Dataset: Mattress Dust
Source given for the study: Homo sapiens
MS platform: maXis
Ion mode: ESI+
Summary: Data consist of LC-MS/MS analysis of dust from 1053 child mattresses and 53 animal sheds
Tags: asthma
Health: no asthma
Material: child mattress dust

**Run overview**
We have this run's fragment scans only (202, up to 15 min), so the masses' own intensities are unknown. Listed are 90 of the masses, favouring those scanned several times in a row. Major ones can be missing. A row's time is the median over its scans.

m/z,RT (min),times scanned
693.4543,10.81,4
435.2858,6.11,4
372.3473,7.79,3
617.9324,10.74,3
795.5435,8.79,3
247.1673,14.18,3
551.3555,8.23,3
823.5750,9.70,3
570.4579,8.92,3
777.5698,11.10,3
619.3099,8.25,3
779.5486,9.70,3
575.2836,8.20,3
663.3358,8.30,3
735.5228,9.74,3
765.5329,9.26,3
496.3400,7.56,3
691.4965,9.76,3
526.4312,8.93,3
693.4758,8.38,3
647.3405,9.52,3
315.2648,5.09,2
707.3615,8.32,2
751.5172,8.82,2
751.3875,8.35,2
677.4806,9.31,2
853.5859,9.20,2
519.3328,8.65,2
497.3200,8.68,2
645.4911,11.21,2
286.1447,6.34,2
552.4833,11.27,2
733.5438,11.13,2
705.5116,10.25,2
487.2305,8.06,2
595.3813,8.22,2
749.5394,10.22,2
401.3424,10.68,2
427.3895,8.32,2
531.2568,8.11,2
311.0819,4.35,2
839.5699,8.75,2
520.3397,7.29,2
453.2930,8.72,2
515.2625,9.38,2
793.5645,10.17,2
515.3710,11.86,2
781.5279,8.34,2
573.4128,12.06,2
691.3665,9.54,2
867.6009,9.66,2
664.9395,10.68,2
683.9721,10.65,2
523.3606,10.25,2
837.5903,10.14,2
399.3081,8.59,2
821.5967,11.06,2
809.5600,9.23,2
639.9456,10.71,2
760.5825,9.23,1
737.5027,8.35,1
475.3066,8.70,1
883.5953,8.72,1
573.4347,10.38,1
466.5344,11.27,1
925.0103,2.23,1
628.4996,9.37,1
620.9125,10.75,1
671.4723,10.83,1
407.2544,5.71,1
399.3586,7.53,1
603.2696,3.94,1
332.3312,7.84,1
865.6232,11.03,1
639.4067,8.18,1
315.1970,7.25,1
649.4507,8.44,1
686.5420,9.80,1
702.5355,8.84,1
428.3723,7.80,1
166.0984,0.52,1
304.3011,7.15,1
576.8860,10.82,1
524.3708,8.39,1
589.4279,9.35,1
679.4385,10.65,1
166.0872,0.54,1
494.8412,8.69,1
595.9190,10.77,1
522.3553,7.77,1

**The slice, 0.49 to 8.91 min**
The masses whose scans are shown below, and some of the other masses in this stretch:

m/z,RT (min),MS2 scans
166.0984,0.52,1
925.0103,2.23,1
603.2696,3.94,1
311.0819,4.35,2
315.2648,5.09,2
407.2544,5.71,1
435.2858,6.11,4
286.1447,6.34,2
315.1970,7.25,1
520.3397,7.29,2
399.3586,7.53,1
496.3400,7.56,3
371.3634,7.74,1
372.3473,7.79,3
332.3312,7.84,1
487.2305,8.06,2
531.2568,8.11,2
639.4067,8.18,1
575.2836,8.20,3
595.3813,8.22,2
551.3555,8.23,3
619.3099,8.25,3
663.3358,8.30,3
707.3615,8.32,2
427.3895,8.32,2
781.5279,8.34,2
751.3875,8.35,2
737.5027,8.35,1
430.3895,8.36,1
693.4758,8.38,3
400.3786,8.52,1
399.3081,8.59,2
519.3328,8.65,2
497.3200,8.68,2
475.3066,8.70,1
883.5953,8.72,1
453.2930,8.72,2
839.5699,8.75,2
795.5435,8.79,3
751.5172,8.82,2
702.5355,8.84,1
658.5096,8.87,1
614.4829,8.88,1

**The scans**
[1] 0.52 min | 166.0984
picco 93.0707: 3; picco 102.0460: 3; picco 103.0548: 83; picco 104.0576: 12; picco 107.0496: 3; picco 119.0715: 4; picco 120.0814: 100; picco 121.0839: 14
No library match. Candidate ion formulas, none certain: C8H12N3O+ 0.18.

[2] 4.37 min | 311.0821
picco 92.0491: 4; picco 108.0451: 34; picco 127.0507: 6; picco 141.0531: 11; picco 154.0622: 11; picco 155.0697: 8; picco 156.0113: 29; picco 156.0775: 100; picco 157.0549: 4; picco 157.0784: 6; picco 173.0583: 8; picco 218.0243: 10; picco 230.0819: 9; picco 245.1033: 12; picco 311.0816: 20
Likely Sulfadimethoxine, COc1cc(NS(=O)(=O)c2ccc(N)cc2)nc(OC)n1 (C12H14N4O4S, [M+H]+). Class: Benzene and substituted derivatives.
Structure candidates for C12H14N4O4S [M+H]+, most likely first:
  Sulfadimethoxine, COc1cc(NS(=O)(=O)c2ccc(N)cc2)nc(OC)n1: 78%
  sulphamoprine, COc1cc(OC)nc(NS(=O)(=O)c2ccc(N)cc2)n1: 9%
  Sulfadoxine, COc1ncnc(NS(=O)(=O)c2ccc(N)cc2)c1OC: 5%
  not listed: 8%
Fragment ions:
  108.0451: C6H6NO+
  127.0507: C5H7N2O2+
  155.0697: C8H11O3+
  156.0113: C6H6NO2S+
  156.0775: C6H10N3O2+
  245.1033: C12H13N4O2+ (loss of H2O2S)
  311.0816: C12H15N4O4S+ precursor

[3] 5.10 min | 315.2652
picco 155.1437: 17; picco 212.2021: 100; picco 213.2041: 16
Tentatively carboxymethyl-[3-(decanoylamino)propyl]-dimethylazanium, CCCCCCCCCC(=O)NCCC[N+](C)(C)CC(=O)O (C17H34N2O3, [M+H]+).
Structure candidates for C17H35N2O3 [M+H]+, most likely first:
  carboxymethyl-[3-(decanoylamino)propyl]-dimethylazanium, CCCCCCCCCC(=O)NCCC[N+](C)(C)CC(=O)O: 56%
  not listed: 44%
Fragment ions:
  155.1437: C10H19O+
  212.2021: C13H26NO+

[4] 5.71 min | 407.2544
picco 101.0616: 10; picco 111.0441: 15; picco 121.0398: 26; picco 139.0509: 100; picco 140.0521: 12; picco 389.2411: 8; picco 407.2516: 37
Best ion formula, uncertain: C22H35N2O5+.
Fragment ions:
  101.0616: C5H9O2+
  111.0441: C6H7O2+
  121.0398: C6H5N2O+
  139.0509: C6H7N2O2+
  389.2411: C22H33N2O4+ (loss of H2O)
  407.2516: C22H35N2O5+ precursor

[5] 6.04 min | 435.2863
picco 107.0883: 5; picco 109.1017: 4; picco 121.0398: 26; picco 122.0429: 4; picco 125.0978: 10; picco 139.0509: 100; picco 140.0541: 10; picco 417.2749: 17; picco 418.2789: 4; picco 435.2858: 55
Likely formula C24H38N2O5 ([M+H]+, ion C24H39N2O5+).
Structure candidates for C24H38N2O5 [M+H]+, most likely first:
  O=C(O)CCCCCCCCCCCCCCCCC(=O)Nc1ncccc1C(=O)O (in silico): 11%
  not listed: 89%
Fragment ions:
  121.0398: C6H5N2O+
  125.0978: C8H13O+
  139.0509: C6H7N2O2+
  417.2749: C24H37N2O4+ (loss of H2O)
  435.2858: C24H39N2O5+ precursor

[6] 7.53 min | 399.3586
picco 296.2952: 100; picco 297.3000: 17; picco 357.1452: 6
[M+H]+ of C23H46N2O3; probably pendecamaine, CCCCCCCCCCCCCCCC(=O)NCCC[N+](C)(C)CC(=O)[O-] or a near isomer. Class: Carboxylic acids and derivatives.
Fragment ions:
  296.2952: C19H38NO+

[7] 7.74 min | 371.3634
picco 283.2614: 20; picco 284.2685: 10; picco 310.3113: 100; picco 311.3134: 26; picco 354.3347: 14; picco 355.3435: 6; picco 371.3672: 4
Likely formula C22H46N2O2 ([M+H]+, ion C22H47N2O2+).
Fragment ions:
  283.2614: C18H35O2+ (loss of C4H12N2)
  310.3113: C20H40NO+ (loss of C2H7NO)
  354.3347: C22H44NO2+ (loss of NH3)
  371.3672: C22H47N2O2+ precursor

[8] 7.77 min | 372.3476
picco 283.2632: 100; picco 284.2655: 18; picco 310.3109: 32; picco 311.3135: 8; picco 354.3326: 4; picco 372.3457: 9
Likely formula C22H45NO3 ([M+H]+, ion C22H46NO3+).
Structure candidates for C22H46NO3 [M]+, most likely first:
  2-hexadecanoyloxyethyl-(2-hydroxyethyl)-dimethylazanium, CCCCCCCCCCCCCCCC(=O)OCC[N+](C)(C)CCO: 11%
  not listed: 89%
Fragment ions:
  283.2632: C18H35O2+ (loss of C4H11NO)
  310.3109: C20H40NO+ (loss of C2H6O2)
  354.3326: C22H44NO2+ (loss of H2O)
  372.3457: C22H46NO3+ precursor

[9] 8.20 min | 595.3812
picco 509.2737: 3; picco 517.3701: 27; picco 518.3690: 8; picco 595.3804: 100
Best ion formula, uncertain: C33H55O9+. This scan alone may not settle the call.

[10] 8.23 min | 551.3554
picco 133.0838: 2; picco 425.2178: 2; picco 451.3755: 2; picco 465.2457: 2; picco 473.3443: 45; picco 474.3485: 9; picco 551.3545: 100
Best ion formula, uncertain: C29H52NaO8+.

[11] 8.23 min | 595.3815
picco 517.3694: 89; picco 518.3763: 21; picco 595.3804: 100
Best ion formula, uncertain: C33H55O9+. This scan alone may not settle the call.

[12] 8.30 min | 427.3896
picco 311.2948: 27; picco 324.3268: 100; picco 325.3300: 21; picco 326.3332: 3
Tentatively carboxymethyl-dimethyl-[3-(octadecanoylamino)propyl]azanium, CCCCCCCCCCCCCCCCCC(=O)NCCC[N+](C)(C)CC(=O)[O-] or a related isomer (C25H50N2O3, [M+H]+).
Fragment ions:
  311.2948: C20H39O2+
  324.3268: C21H42NO+

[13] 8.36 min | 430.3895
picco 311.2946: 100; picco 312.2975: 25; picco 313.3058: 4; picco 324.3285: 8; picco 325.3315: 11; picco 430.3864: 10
Tentatively bis(2-hydroxyethyl)-methyl-(2-octadecanoyloxyethyl)azanium, CCCCCCCCCCCCCCCCCC(=O)OCC[N+](C)(CCO)CCO or a related isomer (C25H52NO4, [M]+).
Fragment ions:
  311.2946: C20H39O2+
  324.3285: C21H42NO+
  430.3864: C25H52NO4+ precursor

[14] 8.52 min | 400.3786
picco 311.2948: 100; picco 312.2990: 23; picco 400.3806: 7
Tentatively 2-hydroxyethyl-dimethyl-(2-octadecanoyloxyethyl)azanium, CCCCCCCCCCCCCCCCCC(=O)OCC[N+](C)(C)CCO or a related isomer (C24H50NO3, [M]+).
Fragment ions:
  311.2948: C20H39O2+ (loss of C4H11NO)
  400.3806: C24H50NO3+ precursor

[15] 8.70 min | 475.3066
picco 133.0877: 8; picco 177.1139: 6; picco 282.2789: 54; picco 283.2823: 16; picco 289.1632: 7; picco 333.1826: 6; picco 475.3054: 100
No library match. Candidate ion formulas, none certain: C29H39N4O2+ 0.08.

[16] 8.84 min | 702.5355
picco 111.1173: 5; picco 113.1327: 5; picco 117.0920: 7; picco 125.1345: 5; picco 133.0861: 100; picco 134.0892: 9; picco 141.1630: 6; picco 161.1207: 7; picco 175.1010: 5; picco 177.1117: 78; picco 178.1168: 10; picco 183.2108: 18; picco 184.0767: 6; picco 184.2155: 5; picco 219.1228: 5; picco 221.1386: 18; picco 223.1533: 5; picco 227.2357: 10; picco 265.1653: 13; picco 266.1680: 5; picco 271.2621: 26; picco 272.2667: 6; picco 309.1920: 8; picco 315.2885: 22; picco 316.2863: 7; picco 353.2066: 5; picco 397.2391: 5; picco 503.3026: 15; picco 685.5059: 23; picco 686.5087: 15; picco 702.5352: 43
Likely formula C35H72O12 ([M+NH4]+, ion C35H76NO12+). Class: Organooxygen compounds.
Structure candidates for C35H72O12 [M+NH4]+, most likely first:
  CCCCCCCCCCCCCOCCOCCOCCOCCOCCOCCOCCOCCOCCOCCOCCO: 32%
  CC(C)CCCCCCCCCCOCCOCCOCCOCCOCCOCCOCCOCCOCCOCCOCCO: 4%
  not listed: 64%
Fragment ions:
  111.1173: C8H15+
  113.1327: C8H17+
  117.0920: C6H13O2+
  133.0861: C6H13O3+
  141.1630: C10H21+
  177.1117: C8H17O4+
  183.2108: C13H27+
  184.0767: C12H10NO+
  219.1228: C10H19O5+
  221.1386: C10H21O5+
  223.1533: C10H23O5+
  227.2357: C15H31O+
  265.1653: C12H25O6+
  271.2621: C17H35O2+
  309.1920: C14H29O7+
  315.2885: C19H39O3+
  316.2863: C18H38NO3+
  503.3026: C22H47O12+
  685.5059: C35H73O12+ (loss of NH3)
  686.5087: C34H72NO12+ (loss of CH4)
  702.5352: C35H76NO12+ precursor

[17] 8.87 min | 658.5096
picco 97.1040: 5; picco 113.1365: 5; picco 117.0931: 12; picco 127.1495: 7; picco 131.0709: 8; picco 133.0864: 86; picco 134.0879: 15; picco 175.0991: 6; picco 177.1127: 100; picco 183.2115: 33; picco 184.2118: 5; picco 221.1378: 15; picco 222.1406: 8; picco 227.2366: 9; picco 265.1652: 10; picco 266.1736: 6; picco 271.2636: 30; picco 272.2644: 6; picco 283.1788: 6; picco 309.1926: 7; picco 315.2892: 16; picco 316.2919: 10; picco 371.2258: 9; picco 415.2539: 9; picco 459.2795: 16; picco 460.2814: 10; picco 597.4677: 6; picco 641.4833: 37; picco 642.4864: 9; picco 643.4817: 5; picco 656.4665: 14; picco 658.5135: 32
Tentatively C13-Alcohol-10-ethoxylate, CCCCCCCCCCCCCOCCOCCOCCOCCOCCOCCOCCOCCOCCOCCO or a related isomer (C33H68O11, [M+NH4]+). Class: Organooxygen compounds.
Structure candidates for C33H68O11 [M+NH4]+, most likely first:
  C13-Alcohol-10-ethoxylate, CCCCCCCCCCCCCOCCOCCOCCOCCOCCOCCOCCOCCOCCOCCO: 41%
  CC(C)CCCCCCCCCCOCCOCCOCCOCCOCCOCCOCCOCCOCCOCCO: 4%
  not listed: 55%
Fragment ions:
  127.1495: C9H19+
  131.0709: C6H11O3+
  133.0864: C6H13O3+
  177.1127: C8H17O4+
  183.2115: C13H27+
  221.1378: C10H21O5+
  227.2366: C15H31O+
  265.1652: C12H25O6+
  266.1736: C15H24NO3+
  271.2636: C17H35O2+
  309.1926: C14H29O7+
  315.2892: C19H39O3+
  371.2258: C16H35O9+
  415.2539: C18H39O10+
  459.2795: C20H43O11+
  641.4833: C33H69O11+ (loss of NH3)
  658.5135: C33H72NO11+ precursor

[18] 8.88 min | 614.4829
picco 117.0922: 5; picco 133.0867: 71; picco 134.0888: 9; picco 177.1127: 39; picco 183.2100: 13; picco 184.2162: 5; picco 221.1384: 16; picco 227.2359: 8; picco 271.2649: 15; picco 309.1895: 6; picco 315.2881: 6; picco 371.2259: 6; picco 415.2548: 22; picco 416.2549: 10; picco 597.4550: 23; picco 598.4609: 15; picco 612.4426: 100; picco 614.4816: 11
Likely formula C31H64O10 ([M+NH4]+, ion C31H68NO10+). Class: Organooxygen compounds.
Structure candidates for C31H64O10 [M+NH4]+, most likely first:
  CCCCCCCCCCCCCOCCOCCOCCOCCOCCOCCOCCOCCOCCO: 35%
  CC(C)CCCCCCCCCCOCCOCCOCCOCCOCCOCCOCCOCCOCCO: 17%
  CCCCCCCCCCC(C)COCCOCCOCCOCCOCCOCCOCCOCCOCCO: 4%
  not listed: 44%
Fragment ions:
  117.0922: C6H13O2+
  133.0867: C6H13O3+
  177.1127: C8H17O4+
  183.2100: C13H27+
  221.1384: C10H21O5+
  227.2359: C15H31O+
  271.2649: C17H35O2+
  309.1895: C14H29O7+
  315.2881: C19H39O3+
  371.2259: C16H35O9+
  415.2548: C18H39O10+
  597.4550: C31H65O10+ (loss of NH3)
  614.4816: C31H68NO10+ precursor

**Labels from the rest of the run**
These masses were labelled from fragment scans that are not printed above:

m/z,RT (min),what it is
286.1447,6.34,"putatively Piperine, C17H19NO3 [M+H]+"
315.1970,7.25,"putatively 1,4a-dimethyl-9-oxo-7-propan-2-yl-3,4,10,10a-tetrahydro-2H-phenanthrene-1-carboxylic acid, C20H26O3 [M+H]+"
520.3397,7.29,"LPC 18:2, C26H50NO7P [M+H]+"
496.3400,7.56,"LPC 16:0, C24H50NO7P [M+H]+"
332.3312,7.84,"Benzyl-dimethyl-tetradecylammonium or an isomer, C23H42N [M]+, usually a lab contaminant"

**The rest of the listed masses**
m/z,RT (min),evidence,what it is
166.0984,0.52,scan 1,not assigned
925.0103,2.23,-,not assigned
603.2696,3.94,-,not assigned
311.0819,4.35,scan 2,"likely Sulfadimethoxine, C12H14N4O4S [M+H]+, often an added standard"
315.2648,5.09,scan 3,"tentatively carboxymethyl-[3-(decanoylamino)propyl]-dimethylazanium, C17H34N2O3 [M+H]+, usually a lab contaminant"
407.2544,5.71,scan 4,tentatively C22H35N2O5+
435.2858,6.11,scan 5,probably C24H38N2O5 [M+H]+
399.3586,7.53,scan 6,"likely pendecamaine or an isomer, C23H46N2O3 [M+H]+, usually a lab contaminant"
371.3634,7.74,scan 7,probably C22H46N2O2 [M+H]+
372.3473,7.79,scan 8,probably C22H45NO3 [M+H]+
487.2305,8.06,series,"probably an ethoxylated polymer, in a series 44.026 Da apart in neutral mass"
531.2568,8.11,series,"probably an ethoxylated polymer, in a series 44.026 Da apart in neutral mass"
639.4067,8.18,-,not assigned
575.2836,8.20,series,"probably an ethoxylated polymer, in a series 44.026 Da apart in neutral mass"
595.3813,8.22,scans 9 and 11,tentatively C33H55O9+
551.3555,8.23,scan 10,tentatively C29H52NaO8+
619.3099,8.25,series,"probably an ethoxylated polymer, in a series 44.026 Da apart in neutral mass"
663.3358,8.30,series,"probably an ethoxylated polymer, in a series 44.026 Da apart in neutral mass"
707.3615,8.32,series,"probably an ethoxylated polymer, in a series 44.026 Da apart in neutral mass"
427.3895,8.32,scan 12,"tentatively carboxymethyl-dimethyl-[3-(octadecanoylamino)propyl]azanium or an isomer, C25H50N2O3 [M+H]+, usually a lab contaminant"
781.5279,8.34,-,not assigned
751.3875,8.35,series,"probably an ethoxylated polymer, in a series 44.026 Da apart in neutral mass"
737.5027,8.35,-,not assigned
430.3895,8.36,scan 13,"tentatively bis(2-hydroxyethyl)-methyl-(2-octadecanoyloxyethyl)azanium or an isomer, C25H52NO4 [M]+, usually a lab contaminant"
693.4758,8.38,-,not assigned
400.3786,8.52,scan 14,"tentatively 2-hydroxyethyl-dimethyl-(2-octadecanoyloxyethyl)azanium or an isomer, C24H50NO3 [M]+, usually a lab contaminant"
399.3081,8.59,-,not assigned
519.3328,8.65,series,"probably an ethoxylated polymer, in a series 44.026 Da apart in neutral mass"
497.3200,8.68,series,"probably an ethoxylated polymer, in a series 44.026 Da apart in neutral mass"
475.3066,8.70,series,"probably an ethoxylated polymer, in a series 44.026 Da apart in neutral mass"
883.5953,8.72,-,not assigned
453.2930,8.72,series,"probably an ethoxylated polymer, in a series 44.026 Da apart in neutral mass"
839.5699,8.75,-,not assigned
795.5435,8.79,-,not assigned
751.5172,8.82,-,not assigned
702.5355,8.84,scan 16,"probably C35H72O12 [M+NH4]+, in a PEG-type series, so probably a contaminant"
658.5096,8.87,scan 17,"tentatively C13-Alcohol-10-ethoxylate or an isomer, C33H68O11 [M+NH4]+, usually a lab contaminant"
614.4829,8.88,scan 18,"probably C31H64O10 [M+NH4]+, in a PEG-type series, so probably a contaminant"